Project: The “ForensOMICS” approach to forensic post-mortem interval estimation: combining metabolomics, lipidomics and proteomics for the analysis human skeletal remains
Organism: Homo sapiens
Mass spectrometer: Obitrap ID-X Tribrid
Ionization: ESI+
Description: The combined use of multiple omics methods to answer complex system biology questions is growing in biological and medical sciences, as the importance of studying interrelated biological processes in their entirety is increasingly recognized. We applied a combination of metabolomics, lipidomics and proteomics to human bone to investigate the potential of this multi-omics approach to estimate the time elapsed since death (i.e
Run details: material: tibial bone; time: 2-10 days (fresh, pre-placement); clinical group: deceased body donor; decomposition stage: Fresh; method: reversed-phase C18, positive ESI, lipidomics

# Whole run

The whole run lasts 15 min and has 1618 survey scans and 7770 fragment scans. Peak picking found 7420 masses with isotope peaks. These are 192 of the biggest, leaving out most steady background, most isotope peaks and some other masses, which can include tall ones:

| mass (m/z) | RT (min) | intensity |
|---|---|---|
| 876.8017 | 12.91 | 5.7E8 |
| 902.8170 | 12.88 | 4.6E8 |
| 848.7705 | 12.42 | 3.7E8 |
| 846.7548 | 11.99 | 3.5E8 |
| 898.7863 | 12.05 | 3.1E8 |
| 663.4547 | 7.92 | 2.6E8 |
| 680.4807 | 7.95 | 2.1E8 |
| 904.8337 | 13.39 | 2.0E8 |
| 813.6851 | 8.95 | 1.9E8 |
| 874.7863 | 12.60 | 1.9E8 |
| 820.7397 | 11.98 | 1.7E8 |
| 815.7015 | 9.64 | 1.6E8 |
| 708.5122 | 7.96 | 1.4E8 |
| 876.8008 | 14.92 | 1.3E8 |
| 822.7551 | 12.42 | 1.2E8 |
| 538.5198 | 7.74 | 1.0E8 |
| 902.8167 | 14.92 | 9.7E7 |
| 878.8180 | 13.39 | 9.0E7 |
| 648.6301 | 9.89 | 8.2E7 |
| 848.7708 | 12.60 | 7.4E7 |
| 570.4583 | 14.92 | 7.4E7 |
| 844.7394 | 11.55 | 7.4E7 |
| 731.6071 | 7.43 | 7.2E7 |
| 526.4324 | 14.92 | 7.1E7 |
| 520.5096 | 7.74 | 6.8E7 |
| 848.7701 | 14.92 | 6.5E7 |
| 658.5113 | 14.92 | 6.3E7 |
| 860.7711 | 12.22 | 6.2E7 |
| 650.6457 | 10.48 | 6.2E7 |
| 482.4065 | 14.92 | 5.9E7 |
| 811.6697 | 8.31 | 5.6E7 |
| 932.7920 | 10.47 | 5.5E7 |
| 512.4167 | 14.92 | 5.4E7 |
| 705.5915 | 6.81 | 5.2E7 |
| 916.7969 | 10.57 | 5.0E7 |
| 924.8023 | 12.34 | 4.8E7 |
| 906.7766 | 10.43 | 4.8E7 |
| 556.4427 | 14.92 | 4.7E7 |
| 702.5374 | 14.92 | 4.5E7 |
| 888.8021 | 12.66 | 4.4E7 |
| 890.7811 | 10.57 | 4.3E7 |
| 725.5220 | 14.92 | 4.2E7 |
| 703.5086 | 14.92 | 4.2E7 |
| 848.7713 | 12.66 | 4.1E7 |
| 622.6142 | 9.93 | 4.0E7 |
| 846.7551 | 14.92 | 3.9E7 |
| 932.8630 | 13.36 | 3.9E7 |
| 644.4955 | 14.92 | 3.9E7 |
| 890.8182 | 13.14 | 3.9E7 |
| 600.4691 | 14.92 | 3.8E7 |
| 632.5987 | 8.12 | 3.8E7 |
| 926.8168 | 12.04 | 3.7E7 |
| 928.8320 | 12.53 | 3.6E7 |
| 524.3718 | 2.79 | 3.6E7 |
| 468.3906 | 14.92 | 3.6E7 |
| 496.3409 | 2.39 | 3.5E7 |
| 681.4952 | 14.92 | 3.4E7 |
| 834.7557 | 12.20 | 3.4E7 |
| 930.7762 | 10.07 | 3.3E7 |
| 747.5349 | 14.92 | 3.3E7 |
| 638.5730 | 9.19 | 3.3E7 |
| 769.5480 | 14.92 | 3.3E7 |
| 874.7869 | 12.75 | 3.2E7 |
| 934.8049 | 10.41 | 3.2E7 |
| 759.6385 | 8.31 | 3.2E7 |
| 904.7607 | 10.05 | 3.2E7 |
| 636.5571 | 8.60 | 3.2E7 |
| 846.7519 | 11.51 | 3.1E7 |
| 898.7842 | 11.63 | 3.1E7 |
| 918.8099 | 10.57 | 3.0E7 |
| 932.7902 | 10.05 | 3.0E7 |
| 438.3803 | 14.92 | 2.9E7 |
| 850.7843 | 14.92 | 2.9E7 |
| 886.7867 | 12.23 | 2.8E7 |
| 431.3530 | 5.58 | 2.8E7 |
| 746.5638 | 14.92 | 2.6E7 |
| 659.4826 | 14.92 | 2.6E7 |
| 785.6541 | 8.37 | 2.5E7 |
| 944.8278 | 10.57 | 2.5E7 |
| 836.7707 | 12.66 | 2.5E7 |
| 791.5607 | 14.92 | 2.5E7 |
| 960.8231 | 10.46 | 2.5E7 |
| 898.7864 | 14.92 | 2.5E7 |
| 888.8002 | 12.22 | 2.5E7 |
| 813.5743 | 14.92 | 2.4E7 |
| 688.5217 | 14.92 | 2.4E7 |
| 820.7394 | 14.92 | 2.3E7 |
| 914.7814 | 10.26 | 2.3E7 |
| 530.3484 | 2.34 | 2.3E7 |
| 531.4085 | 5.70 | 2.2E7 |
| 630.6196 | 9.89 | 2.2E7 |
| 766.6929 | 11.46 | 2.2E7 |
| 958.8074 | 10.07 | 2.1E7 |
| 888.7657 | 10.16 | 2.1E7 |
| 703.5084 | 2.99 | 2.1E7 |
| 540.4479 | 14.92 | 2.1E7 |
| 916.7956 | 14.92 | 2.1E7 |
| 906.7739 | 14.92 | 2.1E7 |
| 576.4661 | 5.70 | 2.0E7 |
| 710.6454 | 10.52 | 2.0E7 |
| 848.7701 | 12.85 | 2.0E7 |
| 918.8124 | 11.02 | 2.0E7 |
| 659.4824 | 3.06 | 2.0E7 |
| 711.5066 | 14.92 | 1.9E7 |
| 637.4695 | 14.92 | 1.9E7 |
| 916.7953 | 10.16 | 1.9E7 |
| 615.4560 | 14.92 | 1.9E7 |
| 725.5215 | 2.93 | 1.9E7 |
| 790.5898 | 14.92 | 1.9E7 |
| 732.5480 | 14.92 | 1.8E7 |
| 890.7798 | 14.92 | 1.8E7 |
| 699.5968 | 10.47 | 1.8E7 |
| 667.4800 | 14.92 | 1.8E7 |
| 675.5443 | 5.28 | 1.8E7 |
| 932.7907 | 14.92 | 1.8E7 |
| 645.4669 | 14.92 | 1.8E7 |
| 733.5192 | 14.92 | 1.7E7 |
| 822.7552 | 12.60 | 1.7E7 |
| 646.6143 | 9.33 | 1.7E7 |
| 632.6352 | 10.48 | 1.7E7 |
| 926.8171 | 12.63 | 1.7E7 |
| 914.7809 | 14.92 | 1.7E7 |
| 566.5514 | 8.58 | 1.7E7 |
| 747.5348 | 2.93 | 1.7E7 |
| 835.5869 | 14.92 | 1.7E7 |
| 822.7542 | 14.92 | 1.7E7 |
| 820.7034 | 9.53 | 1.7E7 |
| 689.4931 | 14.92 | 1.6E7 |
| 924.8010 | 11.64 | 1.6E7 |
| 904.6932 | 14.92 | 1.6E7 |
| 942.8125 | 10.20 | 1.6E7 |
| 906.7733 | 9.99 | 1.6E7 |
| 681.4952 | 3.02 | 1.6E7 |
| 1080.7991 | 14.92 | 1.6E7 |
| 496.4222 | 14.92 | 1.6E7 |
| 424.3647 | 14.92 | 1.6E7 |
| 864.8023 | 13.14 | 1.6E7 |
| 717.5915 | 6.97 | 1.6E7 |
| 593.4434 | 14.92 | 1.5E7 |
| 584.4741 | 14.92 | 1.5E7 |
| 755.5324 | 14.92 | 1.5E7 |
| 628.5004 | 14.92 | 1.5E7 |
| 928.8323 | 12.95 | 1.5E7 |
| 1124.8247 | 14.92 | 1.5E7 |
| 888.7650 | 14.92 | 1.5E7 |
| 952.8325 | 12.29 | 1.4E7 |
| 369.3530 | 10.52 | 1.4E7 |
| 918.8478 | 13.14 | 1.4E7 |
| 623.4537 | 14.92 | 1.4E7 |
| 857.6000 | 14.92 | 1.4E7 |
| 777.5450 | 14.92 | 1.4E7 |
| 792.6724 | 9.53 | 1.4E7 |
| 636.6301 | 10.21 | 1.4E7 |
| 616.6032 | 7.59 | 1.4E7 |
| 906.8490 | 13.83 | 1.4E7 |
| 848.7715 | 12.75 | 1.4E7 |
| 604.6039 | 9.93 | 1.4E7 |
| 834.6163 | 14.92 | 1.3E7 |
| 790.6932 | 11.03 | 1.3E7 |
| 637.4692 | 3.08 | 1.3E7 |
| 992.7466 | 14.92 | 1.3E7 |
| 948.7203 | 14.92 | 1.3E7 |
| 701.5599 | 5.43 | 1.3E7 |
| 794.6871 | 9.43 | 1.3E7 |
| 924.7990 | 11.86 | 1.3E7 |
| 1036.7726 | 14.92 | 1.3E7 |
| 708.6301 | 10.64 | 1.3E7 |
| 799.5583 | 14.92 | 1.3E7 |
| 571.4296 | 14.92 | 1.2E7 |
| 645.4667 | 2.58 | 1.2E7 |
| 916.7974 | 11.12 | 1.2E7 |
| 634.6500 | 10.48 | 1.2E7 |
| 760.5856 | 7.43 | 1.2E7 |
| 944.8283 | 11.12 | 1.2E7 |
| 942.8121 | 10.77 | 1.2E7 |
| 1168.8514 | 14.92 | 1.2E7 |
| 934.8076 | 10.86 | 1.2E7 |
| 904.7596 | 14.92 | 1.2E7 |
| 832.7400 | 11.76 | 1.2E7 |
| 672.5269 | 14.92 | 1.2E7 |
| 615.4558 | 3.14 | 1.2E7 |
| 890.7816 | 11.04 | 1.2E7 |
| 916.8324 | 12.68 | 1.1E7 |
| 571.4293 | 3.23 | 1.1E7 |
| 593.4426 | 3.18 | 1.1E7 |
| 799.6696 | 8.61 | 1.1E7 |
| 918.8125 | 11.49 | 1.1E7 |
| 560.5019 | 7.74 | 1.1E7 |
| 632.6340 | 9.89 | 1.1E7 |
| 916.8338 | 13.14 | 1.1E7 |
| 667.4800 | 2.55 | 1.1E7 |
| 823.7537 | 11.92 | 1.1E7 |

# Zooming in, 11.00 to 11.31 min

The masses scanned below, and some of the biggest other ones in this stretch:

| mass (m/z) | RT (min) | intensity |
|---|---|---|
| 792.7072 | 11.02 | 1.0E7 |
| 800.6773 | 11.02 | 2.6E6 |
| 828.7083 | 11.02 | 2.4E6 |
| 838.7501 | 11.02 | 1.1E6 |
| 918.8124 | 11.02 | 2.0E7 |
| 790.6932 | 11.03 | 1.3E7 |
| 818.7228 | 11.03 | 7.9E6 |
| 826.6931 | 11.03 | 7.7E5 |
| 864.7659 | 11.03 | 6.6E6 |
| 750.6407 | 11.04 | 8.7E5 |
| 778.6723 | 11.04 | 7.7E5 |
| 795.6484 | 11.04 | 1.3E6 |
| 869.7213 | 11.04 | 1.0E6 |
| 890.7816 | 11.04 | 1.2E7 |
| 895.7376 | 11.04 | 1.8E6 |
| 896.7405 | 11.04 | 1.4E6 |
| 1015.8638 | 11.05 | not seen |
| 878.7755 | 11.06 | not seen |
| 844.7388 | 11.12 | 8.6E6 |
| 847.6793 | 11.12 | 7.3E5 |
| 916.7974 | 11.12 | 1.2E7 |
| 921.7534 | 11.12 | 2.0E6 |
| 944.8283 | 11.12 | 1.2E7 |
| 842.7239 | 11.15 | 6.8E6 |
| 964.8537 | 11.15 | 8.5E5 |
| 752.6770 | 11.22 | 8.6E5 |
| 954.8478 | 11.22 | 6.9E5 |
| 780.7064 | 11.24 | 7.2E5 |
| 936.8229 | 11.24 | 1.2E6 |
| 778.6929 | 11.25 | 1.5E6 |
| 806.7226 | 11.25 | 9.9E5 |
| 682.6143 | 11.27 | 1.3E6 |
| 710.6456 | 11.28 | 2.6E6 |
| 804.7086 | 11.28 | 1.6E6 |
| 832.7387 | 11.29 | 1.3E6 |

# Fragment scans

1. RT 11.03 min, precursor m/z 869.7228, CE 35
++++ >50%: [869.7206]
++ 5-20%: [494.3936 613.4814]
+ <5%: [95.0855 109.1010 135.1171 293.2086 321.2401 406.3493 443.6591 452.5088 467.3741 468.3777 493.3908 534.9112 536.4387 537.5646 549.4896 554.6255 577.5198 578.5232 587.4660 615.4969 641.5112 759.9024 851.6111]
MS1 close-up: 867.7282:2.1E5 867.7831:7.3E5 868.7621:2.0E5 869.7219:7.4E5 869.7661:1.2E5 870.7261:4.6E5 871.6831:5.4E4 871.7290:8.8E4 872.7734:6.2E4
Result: Ion formula probably C53H98NaO7+.

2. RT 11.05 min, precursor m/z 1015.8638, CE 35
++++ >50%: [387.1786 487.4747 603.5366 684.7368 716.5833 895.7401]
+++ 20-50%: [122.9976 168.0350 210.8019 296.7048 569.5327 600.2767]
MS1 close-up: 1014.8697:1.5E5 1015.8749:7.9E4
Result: Ion formula probably C62H115N2O8+. This ion alone may not settle the call.

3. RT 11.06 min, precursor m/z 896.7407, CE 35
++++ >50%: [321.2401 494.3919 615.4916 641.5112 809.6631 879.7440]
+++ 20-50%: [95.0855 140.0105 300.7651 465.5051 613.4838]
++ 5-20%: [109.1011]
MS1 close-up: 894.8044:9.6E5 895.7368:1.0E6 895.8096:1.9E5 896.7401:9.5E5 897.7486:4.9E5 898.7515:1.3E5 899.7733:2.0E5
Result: Ion formula probably C55H100NaO7+. The selected precursor is its M+1 isotope peak. Confidence 0.83.

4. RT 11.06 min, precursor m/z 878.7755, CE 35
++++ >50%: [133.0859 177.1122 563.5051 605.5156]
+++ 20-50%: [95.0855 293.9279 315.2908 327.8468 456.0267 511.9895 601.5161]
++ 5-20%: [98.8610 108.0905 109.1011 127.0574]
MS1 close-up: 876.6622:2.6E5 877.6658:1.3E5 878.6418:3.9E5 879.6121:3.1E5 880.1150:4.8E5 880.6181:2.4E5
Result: Small ions: 109.1011 C8H13+, 95.0855 C7H11+.

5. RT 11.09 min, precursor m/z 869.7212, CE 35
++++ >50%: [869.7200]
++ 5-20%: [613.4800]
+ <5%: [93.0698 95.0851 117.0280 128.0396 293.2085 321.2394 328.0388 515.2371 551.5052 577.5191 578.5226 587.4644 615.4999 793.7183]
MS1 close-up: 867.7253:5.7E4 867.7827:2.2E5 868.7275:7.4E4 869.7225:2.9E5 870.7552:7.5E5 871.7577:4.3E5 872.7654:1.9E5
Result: Ion formula probably C53H98NaO7+.

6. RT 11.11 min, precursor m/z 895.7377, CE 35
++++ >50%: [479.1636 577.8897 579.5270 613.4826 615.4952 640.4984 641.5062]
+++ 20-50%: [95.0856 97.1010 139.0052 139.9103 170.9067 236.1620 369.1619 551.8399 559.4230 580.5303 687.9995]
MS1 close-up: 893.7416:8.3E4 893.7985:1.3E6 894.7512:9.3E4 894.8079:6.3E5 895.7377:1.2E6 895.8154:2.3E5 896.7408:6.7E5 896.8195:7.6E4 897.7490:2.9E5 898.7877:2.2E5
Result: Ion formula probably C55H100NaO7+. This scan alone may not settle the call.

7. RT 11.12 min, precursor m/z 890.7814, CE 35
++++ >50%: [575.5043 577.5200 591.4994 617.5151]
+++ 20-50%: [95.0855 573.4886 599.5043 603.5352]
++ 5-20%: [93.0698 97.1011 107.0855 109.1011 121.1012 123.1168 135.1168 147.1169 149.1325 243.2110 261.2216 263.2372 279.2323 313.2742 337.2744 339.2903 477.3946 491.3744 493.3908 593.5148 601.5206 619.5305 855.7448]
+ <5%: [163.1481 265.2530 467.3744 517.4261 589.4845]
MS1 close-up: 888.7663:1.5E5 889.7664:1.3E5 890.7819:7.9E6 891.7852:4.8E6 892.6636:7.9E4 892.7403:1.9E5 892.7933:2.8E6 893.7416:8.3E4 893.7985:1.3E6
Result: Level 3: C55H100O7 | [M+NH4]+ | TG 52:3;O or isomer. Belongs to triacylglycerol.

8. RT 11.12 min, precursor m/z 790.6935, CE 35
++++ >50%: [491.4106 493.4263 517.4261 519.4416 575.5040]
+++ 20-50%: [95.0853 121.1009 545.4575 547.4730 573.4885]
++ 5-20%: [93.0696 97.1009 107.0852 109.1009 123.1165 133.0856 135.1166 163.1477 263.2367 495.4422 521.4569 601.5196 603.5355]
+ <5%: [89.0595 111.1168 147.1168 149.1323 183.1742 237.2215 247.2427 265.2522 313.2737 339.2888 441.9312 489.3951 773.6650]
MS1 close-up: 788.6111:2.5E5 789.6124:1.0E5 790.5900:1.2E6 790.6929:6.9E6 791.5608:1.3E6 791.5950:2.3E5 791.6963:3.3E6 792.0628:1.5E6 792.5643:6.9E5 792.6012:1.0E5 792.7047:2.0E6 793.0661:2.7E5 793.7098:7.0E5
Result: Level 3: TG 46:3 | C49H88O6 | [M+NH4]+.

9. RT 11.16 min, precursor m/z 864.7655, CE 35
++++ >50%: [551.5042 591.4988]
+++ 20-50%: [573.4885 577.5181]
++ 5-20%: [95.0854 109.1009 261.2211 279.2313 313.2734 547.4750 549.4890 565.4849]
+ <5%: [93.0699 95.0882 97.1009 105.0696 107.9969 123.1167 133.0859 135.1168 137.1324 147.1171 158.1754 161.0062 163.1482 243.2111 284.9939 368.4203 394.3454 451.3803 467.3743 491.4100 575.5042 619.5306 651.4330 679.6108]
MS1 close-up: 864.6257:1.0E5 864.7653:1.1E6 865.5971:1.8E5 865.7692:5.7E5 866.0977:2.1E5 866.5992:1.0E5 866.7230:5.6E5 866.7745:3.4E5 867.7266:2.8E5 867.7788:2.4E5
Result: Assigned ions: 591.4988 C37H67O5+, 577.5181 C37H69O4+, 551.5042 C35H67O4+. Ion formula probably C53H102NO7+.

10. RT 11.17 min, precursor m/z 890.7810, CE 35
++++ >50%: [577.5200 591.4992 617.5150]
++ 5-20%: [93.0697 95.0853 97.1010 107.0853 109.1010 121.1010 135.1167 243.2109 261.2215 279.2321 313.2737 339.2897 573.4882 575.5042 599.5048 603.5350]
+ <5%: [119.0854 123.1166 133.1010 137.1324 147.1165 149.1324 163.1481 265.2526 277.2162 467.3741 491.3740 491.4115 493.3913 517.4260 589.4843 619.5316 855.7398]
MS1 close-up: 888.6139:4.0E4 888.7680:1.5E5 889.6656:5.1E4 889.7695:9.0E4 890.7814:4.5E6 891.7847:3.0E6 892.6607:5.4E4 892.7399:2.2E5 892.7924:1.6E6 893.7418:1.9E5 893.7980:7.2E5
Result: C55H100O7, [M+NH4]+: TG 52:3;O or an isomer (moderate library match). Class: triacylglycerol.

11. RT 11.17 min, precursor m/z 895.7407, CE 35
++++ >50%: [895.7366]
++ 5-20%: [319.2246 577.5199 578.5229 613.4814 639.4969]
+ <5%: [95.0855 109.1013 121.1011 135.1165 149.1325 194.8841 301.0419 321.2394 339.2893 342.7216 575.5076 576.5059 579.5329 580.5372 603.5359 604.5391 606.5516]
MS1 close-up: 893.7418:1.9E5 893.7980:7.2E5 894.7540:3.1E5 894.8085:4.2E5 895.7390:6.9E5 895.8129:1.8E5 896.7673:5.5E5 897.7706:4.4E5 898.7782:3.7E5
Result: Appears at about the same time as scan 7, and the two masses fit one molecule, C55H100O7, as [M+NH4]+ there and [M+Na]+ here. So this ion is probably C55H100NaO7+.

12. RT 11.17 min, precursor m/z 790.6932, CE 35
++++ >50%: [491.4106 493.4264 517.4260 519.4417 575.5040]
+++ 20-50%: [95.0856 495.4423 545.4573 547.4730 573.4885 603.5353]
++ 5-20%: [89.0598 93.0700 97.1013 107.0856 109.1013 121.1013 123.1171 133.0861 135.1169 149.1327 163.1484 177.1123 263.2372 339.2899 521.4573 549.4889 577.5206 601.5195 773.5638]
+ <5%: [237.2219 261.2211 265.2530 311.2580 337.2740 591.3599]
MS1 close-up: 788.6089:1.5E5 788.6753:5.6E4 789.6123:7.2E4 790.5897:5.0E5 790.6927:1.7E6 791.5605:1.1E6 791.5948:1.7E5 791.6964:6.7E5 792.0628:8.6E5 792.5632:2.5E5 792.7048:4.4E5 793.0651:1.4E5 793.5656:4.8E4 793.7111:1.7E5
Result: Fragments: 575.5040 C37H67O4+, 517.4260 C33H57O4+. Lipid: TG 46:3 (C49H88O6, [M+NH4]+).

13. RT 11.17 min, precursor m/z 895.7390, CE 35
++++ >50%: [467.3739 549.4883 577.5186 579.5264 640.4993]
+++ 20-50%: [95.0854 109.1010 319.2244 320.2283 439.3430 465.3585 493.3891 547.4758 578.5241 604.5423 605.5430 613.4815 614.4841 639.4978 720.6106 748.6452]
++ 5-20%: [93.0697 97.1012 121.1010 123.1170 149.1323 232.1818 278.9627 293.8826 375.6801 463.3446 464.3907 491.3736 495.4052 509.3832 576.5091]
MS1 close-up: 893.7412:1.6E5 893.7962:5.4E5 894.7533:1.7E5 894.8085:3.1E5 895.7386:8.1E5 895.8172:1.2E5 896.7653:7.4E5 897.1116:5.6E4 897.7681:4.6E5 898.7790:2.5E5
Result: Elutes with scan 7, and the two masses fit one molecule, C55H100O7, as [M+NH4]+ there and [M+Na]+ here. So this ion is probably C55H100NaO7+.

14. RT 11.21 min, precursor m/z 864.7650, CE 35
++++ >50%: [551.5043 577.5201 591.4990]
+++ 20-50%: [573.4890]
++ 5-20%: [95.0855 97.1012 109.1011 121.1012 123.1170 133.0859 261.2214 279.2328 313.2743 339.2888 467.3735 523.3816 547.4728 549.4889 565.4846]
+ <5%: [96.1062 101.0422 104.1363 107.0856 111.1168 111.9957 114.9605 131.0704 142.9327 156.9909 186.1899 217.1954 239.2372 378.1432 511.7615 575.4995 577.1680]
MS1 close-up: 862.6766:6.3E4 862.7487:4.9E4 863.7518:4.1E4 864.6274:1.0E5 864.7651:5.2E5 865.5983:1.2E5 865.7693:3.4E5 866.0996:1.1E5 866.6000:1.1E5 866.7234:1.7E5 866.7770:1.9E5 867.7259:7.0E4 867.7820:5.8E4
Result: Ion formula probably C53H102NO7+.

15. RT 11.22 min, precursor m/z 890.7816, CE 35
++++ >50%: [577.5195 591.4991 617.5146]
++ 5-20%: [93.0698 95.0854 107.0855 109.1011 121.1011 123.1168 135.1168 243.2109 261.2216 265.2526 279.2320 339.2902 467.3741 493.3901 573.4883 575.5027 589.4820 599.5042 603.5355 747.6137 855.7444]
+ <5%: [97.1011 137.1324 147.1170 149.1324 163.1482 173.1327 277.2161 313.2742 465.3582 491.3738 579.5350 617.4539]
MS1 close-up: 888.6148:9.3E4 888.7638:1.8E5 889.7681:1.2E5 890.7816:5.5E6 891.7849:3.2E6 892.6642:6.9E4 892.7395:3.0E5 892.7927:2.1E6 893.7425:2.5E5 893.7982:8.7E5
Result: C55H100O7, [M+NH4]+: TG 52:3;O or an isomer (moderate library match). Class: triacylglycerol.

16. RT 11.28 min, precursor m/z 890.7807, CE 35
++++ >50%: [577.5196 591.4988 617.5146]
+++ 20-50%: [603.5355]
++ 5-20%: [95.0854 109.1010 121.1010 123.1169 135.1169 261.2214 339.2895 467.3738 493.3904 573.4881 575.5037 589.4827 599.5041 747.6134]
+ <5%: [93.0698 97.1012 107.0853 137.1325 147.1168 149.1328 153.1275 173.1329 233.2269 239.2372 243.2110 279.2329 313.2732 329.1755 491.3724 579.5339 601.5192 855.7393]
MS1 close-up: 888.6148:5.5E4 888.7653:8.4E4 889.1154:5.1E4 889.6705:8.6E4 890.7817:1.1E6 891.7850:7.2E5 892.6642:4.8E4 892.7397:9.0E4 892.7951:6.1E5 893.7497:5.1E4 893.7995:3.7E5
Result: Ion C55H104NO7+, likely [M+NH4]+ of C55H100O7; structure open. Confidence 0.97. Likely class: Glycerolipids.

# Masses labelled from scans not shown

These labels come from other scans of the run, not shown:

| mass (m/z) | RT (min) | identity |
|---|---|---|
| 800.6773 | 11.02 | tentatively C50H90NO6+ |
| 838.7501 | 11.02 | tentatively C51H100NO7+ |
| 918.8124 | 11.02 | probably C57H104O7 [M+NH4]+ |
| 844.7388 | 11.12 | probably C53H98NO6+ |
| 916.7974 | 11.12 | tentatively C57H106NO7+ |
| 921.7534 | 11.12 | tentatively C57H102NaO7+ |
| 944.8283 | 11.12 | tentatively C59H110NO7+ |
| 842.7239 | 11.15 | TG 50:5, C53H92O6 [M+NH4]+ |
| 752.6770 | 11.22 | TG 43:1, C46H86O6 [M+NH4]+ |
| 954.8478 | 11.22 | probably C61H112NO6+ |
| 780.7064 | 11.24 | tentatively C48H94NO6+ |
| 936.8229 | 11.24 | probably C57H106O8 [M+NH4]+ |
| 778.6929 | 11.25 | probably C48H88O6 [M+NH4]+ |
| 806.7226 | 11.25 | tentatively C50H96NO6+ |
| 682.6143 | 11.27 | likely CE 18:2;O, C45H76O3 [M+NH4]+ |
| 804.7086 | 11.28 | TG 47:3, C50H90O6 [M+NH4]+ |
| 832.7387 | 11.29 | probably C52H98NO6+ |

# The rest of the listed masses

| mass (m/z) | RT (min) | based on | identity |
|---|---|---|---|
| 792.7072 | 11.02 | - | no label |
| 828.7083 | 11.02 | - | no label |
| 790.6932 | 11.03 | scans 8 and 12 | TG 46:3, C49H88O6 [M+NH4]+ |
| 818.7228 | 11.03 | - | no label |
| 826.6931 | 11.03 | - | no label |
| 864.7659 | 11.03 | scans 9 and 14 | tentatively C53H102NO7+ |
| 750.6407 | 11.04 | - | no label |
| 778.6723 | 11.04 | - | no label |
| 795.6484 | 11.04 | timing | probably [M+Na]+ of the molecule that gives 790.6932 (TG 46:3) |
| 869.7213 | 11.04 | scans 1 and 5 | tentatively C53H98NaO7+ |
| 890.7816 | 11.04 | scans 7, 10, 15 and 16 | tentatively TG 52:3;O or an isomer, C55H100O7 [M+NH4]+ |
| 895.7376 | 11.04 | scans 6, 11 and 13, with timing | probably [M+Na]+ of the molecule that gives 890.7816 (tentatively TG 52:3;O or an isomer) |
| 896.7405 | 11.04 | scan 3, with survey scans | probably an isotope peak of 895.7376 |
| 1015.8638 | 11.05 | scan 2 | tentatively C62H115N2O8+ (not in the survey scan, so doubtful) |
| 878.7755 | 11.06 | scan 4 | no label |
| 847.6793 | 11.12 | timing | probably [M+Na]+ of the molecule that gives 842.7239 (TG 50:5) |
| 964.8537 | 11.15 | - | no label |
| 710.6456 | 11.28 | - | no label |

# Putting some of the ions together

- At 11.03 min, 2 masses probably come from one molecule, TG 46:3 (C49H88O6): 790.6932 [M+NH4]+ and 795.6484 [M+Na]+.
- At 11.04 min, 2 masses probably come from one molecule, tentatively TG 52:3;O or an isomer (C55H100O7): 890.7816 [M+NH4]+ and 895.7376 [M+Na]+.
- At 11.15 min, 2 masses probably come from one molecule, TG 50:5 (C53H92O6): 842.7239 [M+NH4]+ and 847.6793 [M+Na]+.